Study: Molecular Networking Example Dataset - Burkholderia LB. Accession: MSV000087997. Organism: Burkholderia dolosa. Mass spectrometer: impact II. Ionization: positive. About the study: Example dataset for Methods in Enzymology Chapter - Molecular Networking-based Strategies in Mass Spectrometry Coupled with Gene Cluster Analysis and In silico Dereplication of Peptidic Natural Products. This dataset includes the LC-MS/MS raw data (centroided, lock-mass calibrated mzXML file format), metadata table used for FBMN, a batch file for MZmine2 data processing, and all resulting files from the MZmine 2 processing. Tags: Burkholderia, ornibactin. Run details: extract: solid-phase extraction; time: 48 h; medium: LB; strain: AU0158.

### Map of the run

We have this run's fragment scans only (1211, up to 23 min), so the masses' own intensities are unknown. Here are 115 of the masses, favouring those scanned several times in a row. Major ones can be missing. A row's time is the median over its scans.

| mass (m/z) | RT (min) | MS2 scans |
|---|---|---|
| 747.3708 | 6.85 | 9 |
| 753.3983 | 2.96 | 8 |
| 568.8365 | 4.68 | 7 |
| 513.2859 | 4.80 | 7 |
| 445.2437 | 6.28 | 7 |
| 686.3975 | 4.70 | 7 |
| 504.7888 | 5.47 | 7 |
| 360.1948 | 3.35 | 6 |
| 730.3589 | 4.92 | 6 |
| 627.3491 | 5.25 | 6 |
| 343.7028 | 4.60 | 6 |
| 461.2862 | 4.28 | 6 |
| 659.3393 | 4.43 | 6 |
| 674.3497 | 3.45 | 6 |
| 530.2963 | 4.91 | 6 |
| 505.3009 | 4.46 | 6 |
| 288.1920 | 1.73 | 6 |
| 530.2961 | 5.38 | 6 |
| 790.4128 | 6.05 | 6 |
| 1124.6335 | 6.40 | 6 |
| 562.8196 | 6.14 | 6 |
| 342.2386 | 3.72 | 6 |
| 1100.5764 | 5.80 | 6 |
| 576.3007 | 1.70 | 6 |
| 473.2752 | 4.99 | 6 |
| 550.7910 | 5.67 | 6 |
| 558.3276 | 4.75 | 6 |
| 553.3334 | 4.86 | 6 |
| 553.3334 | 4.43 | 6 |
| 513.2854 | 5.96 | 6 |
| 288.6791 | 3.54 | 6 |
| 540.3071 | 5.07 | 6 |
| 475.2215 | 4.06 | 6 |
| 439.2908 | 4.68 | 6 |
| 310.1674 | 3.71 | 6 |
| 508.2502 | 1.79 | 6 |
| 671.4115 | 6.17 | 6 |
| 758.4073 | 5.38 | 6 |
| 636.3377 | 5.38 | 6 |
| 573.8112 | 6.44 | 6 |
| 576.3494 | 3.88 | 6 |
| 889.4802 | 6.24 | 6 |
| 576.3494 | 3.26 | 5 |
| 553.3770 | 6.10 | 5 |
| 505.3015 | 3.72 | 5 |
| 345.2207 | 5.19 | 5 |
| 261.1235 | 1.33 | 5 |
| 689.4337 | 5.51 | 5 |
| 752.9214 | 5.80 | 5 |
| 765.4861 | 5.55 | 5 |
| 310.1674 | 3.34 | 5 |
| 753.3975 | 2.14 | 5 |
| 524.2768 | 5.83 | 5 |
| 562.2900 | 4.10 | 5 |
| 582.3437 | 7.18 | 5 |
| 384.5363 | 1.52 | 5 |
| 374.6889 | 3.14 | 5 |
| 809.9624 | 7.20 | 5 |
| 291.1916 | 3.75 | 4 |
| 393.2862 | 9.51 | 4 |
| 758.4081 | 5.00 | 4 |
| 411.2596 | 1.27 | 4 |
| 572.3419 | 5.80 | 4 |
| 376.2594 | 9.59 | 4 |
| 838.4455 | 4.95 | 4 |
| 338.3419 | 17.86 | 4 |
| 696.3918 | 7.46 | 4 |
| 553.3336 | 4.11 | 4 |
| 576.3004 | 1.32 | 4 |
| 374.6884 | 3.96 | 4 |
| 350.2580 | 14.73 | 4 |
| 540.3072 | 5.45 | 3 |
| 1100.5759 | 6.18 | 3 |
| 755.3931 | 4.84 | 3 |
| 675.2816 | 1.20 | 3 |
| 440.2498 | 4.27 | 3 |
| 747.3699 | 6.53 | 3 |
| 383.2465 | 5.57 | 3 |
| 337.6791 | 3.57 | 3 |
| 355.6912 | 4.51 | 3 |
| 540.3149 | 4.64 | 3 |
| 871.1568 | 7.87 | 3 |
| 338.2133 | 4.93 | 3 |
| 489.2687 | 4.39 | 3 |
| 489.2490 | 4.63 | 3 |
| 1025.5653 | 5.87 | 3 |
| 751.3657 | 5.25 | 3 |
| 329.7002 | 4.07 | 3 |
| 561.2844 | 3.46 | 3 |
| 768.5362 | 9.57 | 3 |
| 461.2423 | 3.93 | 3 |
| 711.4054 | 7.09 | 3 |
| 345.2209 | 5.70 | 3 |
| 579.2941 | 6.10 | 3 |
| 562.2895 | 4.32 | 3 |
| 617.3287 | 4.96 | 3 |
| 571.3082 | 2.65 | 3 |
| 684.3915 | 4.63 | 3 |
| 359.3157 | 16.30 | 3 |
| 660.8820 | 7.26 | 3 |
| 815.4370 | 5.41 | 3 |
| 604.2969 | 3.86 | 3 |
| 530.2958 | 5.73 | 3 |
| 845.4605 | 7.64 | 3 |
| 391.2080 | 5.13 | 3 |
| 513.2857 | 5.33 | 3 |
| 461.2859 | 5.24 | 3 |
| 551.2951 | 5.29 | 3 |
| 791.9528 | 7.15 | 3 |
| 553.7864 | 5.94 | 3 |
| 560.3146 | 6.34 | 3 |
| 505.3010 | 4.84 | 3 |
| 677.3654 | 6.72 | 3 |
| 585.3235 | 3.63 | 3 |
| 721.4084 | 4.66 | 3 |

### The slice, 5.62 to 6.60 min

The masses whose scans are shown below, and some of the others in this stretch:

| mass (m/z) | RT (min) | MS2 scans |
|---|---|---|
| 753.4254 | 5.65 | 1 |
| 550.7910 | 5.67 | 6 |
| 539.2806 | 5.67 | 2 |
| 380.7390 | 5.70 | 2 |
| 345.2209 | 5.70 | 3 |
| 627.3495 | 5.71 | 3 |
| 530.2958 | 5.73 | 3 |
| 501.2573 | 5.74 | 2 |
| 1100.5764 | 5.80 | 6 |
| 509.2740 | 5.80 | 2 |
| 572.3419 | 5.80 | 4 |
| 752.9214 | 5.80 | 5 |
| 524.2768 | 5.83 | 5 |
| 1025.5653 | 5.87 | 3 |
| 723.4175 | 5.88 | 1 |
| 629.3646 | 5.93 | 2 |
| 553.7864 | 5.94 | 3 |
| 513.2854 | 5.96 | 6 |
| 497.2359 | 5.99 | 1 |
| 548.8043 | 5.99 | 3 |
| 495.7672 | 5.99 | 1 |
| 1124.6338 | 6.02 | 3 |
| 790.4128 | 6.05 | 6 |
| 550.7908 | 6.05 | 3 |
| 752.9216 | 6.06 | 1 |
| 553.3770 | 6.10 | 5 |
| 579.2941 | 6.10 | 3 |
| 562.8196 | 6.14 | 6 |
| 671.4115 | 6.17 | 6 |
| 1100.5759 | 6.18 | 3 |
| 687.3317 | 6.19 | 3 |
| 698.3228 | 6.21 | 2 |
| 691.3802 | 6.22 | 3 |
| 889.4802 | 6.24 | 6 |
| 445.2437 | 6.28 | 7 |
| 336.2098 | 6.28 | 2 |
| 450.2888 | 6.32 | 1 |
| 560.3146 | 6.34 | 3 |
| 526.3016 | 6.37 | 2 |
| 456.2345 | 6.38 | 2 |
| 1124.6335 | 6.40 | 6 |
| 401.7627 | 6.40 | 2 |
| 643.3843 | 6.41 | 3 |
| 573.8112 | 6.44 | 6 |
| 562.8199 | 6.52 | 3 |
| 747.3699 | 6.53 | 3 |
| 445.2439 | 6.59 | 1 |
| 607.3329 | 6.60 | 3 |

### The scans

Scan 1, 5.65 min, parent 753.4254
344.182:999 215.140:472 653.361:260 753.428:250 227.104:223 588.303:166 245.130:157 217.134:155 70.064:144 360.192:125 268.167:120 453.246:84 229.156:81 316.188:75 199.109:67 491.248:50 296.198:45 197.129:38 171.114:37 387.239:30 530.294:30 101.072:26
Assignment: By mass alone: 70.064 C4H8N+.

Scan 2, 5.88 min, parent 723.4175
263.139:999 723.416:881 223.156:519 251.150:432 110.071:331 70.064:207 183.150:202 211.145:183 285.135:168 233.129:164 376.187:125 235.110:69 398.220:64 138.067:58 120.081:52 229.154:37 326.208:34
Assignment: C37H55N8O7+; most likely C37H54N8O7 as [M+H]+. No structure assigned. (p = 0.95).
Fragment ions: 723.416 = C37H55N8O7+ (precursor); 235.110 = C12H15N2O3+; 233.129 = C13H17N2O2+; 211.145 = C11H19N2O2+; 183.150 = C10H19N2O+; 138.067 = C6H8N3O+; 120.081 = C8H10N+; 110.071 = C5H8N3+; 70.064 = C4H8N+

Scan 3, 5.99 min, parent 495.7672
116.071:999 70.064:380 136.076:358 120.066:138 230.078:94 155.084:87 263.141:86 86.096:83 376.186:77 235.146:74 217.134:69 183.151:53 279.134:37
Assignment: By mass alone: 116.071 C5H10NO2+, 86.096 C5H12N+, 70.064 C4H8N+.

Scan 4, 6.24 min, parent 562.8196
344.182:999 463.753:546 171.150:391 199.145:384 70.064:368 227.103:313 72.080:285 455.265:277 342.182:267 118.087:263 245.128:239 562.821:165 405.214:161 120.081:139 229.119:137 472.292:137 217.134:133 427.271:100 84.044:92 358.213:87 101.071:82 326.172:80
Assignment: By mass alone: 118.087 C5H12NO2+, 101.071 C4H9N2O+, 72.080 C4H10N+, 70.064 C4H8N+.

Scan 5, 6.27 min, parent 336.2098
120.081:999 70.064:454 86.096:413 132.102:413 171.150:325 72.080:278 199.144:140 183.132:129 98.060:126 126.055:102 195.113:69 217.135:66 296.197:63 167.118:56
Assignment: By mass alone: 86.096 C5H12N+, 72.080 C4H10N+, 70.064 C4H8N+. Candidate ion formulas, none certain: C19H31NO2P+ 0.15.

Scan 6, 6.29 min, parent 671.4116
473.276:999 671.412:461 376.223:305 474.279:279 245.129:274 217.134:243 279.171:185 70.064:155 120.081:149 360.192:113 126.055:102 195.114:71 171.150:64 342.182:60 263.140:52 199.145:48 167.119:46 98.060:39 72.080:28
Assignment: Tentatively CC(C)CC(NC(=O)C(Cc1ccccc1)NC(=O)C1CCCN1C(=O)C1CCCN1C(=O)C(NC(=O)C(N)C(C)C)C(C)C)C(=O)O or a related isomer (C35H54N6O7, [M+H]+). (p = 0.58).
Fragment ions: 671.412 = C35H55N6O7+ (precursor); 279.171 = C15H23N2O3+; 263.140 = C14H19N2O3+; 245.129 = C14H17N2O2+; 217.134 = C13H17N2O+; 199.145 = C10H19N2O2+; 195.114 = C10H15N2O2+; 171.150 = C9H19N2O+; 167.119 = C9H15N2O+; 126.055 = C6H8NO2+; 120.081 = C8H10N+; 70.064 = C4H8N+

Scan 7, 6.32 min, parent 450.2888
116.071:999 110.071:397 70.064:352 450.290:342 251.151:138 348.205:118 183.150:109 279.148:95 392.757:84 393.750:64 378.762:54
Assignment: By mass alone: 116.071 C5H10NO2+, 70.064 C4H8N+.

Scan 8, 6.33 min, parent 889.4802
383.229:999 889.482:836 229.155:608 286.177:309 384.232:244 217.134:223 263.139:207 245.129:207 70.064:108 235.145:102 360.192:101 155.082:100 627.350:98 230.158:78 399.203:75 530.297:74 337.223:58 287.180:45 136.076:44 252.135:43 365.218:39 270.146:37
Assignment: Tentatively CCC(C)C(NC(=O)C1CCCN1C(=O)CNC(=O)C1CCCN1C(=O)C(Cc1ccccc1)NC(=O)C1CCCN1C(=O)C(Cc1ccc(O)cc1)NC(=O)C(N)C(C)C)C(=O)O or a related isomer (C46H64N8O10, [M+H]+). (p = 0.51). Likely class: Carboxylic acids and derivatives.
Structure candidates for C46H64N8O10 [M+H]+, most likely first: CCC(C)C(NC(=O)C1CCCN1C(=O)CNC(=O)C1CCCN1C(=O)C(Cc1ccccc1)NC(=O)C1CCCN1C(=O)C(Cc1ccc(O)cc1)NC(=O)C(N)C(C)C)C(=O)O 0.38; other 0.62
Fragment ions: 889.482 = C46H65N8O10+ (precursor); 252.135 = C12H18N3O3+; 235.145 = C13H19N2O2+; 229.155 = C11H21N2O3+; 217.134 = C13H17N2O+; 155.082 = C7H11N2O2+; 136.076 = C8H10NO+; 70.064 = C4H8N+

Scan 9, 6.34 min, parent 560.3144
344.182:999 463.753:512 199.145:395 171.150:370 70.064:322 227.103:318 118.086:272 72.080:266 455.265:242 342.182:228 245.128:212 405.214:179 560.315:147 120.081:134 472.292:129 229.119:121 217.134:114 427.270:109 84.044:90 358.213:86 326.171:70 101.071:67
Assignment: By mass alone: 118.086 C5H12NO2+, 101.071 C4H9N2O+, 72.080 C4H10N+, 70.064 C4H8N+.

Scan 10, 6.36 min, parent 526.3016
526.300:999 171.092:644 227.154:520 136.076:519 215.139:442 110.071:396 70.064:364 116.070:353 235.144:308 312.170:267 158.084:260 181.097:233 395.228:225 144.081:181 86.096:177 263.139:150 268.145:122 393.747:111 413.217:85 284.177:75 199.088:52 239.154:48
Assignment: By mass alone: 116.070 C5H10NO2+, 86.096 C5H12N+, 70.064 C4H8N+.

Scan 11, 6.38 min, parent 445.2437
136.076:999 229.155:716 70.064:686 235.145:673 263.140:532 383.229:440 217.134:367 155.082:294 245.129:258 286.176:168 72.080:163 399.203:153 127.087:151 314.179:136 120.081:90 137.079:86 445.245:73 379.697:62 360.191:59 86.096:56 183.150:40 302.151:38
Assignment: Mass differences fit C2H6O to 399.203. By mass alone: 86.096 C5H12N+, 72.080 C4H10N+, 70.064 C4H8N+.

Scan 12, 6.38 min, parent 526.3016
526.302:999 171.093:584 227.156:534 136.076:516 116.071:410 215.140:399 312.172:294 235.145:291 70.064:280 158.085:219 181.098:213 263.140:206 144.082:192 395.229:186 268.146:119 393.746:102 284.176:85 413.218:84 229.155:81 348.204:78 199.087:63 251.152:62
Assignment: Ion formula probably C23H40N7O7+. The call may need more than this one scan. (p = 0.59).
Fragment ions: 526.302 = C23H40N7O7+ (precursor); 284.176 = C17H22N3O+; 268.146 = C16H18N3O+; 263.140 = C14H19N2O3+; 235.145 = C13H19N2O2+; 229.155 = C11H21N2O3+; 227.156 = C15H19N2+; 215.140 = C10H19N2O3+; 199.087 = C12H11N2O+; 181.098 = C9H13N2O2+; 171.093 = C11H11N2+; 144.082 = C10H10N+; 136.076 = C8H10NO+; 116.071 = C5H10NO2+; 70.064 = C4H8N+

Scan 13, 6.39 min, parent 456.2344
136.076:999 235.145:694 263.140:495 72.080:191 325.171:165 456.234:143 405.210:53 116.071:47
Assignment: By mass alone: 72.080 C4H10N+. Candidate ion formulas, none certain: C19H39NO9P+ 0.41.

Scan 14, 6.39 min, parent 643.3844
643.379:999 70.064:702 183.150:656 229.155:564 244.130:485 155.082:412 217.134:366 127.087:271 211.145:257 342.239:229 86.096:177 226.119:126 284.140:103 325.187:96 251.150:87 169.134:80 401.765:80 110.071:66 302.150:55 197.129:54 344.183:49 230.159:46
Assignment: C33H51N6O7+; most likely C33H50N6O7 as [M+H]+. No structure assigned. This scan alone may not settle the call. (p = 0.76).
Fragment ions: 643.379 = C33H51N6O7+ (precursor); 325.187 = C15H25N4O4+; 302.150 = C16H20N3O3+; 284.140 = C16H18N3O2+; 244.130 = C10H18N3O4+; 229.155 = C11H21N2O3+; 226.119 = C10H16N3O3+; 217.134 = C13H17N2O+; 211.145 = C11H19N2O2+; 197.129 = C10H17N2O2+; 183.150 = C10H19N2O+; 169.134 = C9H17N2O+; 155.082 = C7H11N2O2+; 127.087 = C6H11N2O+; 110.071 = C5H8N3+; 86.096 = C5H12N+; 70.064 = C4H8N+

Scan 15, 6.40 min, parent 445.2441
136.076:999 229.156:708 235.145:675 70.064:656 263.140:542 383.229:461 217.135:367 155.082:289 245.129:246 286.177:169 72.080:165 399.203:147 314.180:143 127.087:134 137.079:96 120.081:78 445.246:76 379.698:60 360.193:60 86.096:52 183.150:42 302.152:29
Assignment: Mass differences fit C2H6O to 399.203. By mass alone: 120.081 C8H10N+, 86.096 C5H12N+, 72.080 C4H10N+, 70.064 C4H8N+.

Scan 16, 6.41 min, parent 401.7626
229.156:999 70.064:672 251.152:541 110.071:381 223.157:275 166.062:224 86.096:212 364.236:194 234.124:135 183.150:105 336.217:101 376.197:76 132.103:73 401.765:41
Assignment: By mass alone: 86.096 C5H12N+, 70.064 C4H8N+.

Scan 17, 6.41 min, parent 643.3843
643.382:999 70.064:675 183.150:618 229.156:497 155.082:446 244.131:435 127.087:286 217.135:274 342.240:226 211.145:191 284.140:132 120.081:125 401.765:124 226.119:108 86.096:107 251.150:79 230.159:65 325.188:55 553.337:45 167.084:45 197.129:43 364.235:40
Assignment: C33H51N6O7+; most likely C33H50N6O7 as [M+H]+. No structure assigned. This scan alone may not settle the call. (p = 0.73).
Fragment ions: 643.382 = C33H51N6O7+ (precursor); 325.188 = C15H25N4O4+; 284.140 = C16H18N3O2+; 244.131 = C10H18N3O4+; 229.156 = C11H21N2O3+; 226.119 = C10H16N3O3+; 217.135 = C13H17N2O+; 211.145 = C11H19N2O2+; 197.129 = C10H17N2O2+; 183.150 = C10H19N2O+; 167.084 = C8H11N2O2+; 155.082 = C7H11N2O2+; 127.087 = C6H11N2O+; 120.081 = C8H10N+; 86.096 = C5H12N+; 70.064 = C4H8N+

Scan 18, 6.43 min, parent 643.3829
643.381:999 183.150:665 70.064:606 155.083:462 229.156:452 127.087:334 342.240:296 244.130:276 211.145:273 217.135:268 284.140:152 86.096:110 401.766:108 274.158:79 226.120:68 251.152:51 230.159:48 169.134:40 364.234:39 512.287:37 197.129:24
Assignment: C33H51N6O7+; most likely C33H50N6O7 as [M+H]+. No structure assigned. This scan alone may not settle the call. (p = 0.79).
Fragment ions: 643.381 = C33H51N6O7+ (precursor); 284.140 = C16H18N3O2+; 244.130 = C10H18N3O4+; 229.156 = C11H21N2O3+; 226.120 = C10H16N3O3+; 217.135 = C13H17N2O+; 211.145 = C11H19N2O2+; 183.150 = C10H19N2O+; 169.134 = C9H17N2O+; 155.083 = C7H11N2O2+; 127.087 = C6H11N2O+; 86.096 = C5H12N+; 70.064 = C4H8N+

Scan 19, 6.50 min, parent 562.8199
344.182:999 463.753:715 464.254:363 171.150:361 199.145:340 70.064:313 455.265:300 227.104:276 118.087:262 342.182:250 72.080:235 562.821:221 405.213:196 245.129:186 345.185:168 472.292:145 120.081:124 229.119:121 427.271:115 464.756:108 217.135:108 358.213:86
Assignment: By mass alone: 118.087 C5H12NO2+, 72.080 C4H10N+, 70.064 C4H8N+.

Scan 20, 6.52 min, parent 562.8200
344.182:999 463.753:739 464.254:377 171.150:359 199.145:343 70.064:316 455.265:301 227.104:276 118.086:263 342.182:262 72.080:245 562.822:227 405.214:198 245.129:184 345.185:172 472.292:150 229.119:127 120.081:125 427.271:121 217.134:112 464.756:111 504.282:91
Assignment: By mass alone: 118.086 C5H12NO2+, 72.080 C4H10N+, 70.064 C4H8N+.

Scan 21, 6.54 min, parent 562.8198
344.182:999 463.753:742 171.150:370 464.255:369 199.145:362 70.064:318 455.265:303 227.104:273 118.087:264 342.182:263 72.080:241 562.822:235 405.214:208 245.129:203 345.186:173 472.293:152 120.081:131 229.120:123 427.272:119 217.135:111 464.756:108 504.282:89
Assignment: By mass alone: 120.081 C8H10N+, 118.087 C5H12NO2+, 72.080 C4H10N+, 70.064 C4H8N+.

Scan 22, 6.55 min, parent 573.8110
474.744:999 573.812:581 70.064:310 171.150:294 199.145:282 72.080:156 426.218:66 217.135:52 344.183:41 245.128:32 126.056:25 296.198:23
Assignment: By mass alone: 72.080 C4H10N+, 70.064 C4H8N+.

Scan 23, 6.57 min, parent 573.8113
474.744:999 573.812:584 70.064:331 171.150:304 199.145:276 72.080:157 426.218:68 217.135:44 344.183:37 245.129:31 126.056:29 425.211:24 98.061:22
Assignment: By mass alone: 72.080 C4H10N+, 70.064 C4H8N+.

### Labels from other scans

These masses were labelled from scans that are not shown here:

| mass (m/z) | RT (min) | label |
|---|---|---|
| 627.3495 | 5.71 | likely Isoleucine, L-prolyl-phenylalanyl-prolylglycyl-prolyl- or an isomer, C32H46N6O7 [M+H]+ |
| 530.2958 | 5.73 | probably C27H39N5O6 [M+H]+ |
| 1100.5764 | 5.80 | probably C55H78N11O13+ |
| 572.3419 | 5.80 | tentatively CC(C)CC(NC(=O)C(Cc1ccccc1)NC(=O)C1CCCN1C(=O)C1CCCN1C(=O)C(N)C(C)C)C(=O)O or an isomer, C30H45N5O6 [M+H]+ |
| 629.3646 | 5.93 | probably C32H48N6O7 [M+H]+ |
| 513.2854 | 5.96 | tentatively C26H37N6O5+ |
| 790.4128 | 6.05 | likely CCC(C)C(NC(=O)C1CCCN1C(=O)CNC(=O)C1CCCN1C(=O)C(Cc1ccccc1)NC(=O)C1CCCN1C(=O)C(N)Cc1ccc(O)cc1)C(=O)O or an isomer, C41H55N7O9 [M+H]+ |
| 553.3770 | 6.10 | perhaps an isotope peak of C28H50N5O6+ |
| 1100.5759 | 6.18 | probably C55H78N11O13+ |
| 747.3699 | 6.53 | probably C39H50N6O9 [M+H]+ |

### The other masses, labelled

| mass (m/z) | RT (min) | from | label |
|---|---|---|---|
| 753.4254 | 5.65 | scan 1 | not assigned |
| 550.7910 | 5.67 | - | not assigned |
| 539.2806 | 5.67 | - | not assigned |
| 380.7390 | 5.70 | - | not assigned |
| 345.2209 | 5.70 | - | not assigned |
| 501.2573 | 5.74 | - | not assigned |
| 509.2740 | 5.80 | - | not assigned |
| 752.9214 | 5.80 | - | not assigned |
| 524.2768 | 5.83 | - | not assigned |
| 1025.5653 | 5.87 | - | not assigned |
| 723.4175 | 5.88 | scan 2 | probably C37H54N8O7 [M+H]+ |
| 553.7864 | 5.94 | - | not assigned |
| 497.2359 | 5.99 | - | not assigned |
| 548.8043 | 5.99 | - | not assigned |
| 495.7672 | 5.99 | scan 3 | not assigned |
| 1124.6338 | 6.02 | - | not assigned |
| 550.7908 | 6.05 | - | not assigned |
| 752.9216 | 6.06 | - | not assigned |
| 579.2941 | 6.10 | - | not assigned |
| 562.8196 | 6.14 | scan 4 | not assigned |
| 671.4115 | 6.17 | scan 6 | tentatively CC(C)CC(NC(=O)C(Cc1ccccc1)NC(=O)C1CCCN1C(=O)C1CCCN1C(=O)C(NC(=O)C(N)C(C)C)C(C)C)C(=O)O or an isomer, C35H54N6O7 [M+H]+ |
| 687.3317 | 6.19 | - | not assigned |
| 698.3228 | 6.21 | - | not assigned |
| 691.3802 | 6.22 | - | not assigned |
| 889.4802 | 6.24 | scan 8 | tentatively CCC(C)C(NC(=O)C1CCCN1C(=O)CNC(=O)C1CCCN1C(=O)C(Cc1ccccc1)NC(=O)C1CCCN1C(=O)C(Cc1ccc(O)cc1)NC(=O)C(N)C(C)C)C(=O)O or an isomer, C46H64N8O10 [M+H]+ |
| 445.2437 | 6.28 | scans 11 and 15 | not assigned |
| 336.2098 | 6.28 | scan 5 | not assigned |
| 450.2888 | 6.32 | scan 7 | not assigned |
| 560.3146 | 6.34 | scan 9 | not assigned |
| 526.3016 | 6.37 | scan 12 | tentatively C23H40N7O7+ |
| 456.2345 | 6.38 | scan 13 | not assigned |
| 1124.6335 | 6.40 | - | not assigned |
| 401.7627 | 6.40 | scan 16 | not assigned |
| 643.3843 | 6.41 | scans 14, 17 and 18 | probably C33H50N6O7 [M+H]+ |
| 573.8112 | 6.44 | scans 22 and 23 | not assigned |
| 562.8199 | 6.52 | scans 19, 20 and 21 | not assigned |
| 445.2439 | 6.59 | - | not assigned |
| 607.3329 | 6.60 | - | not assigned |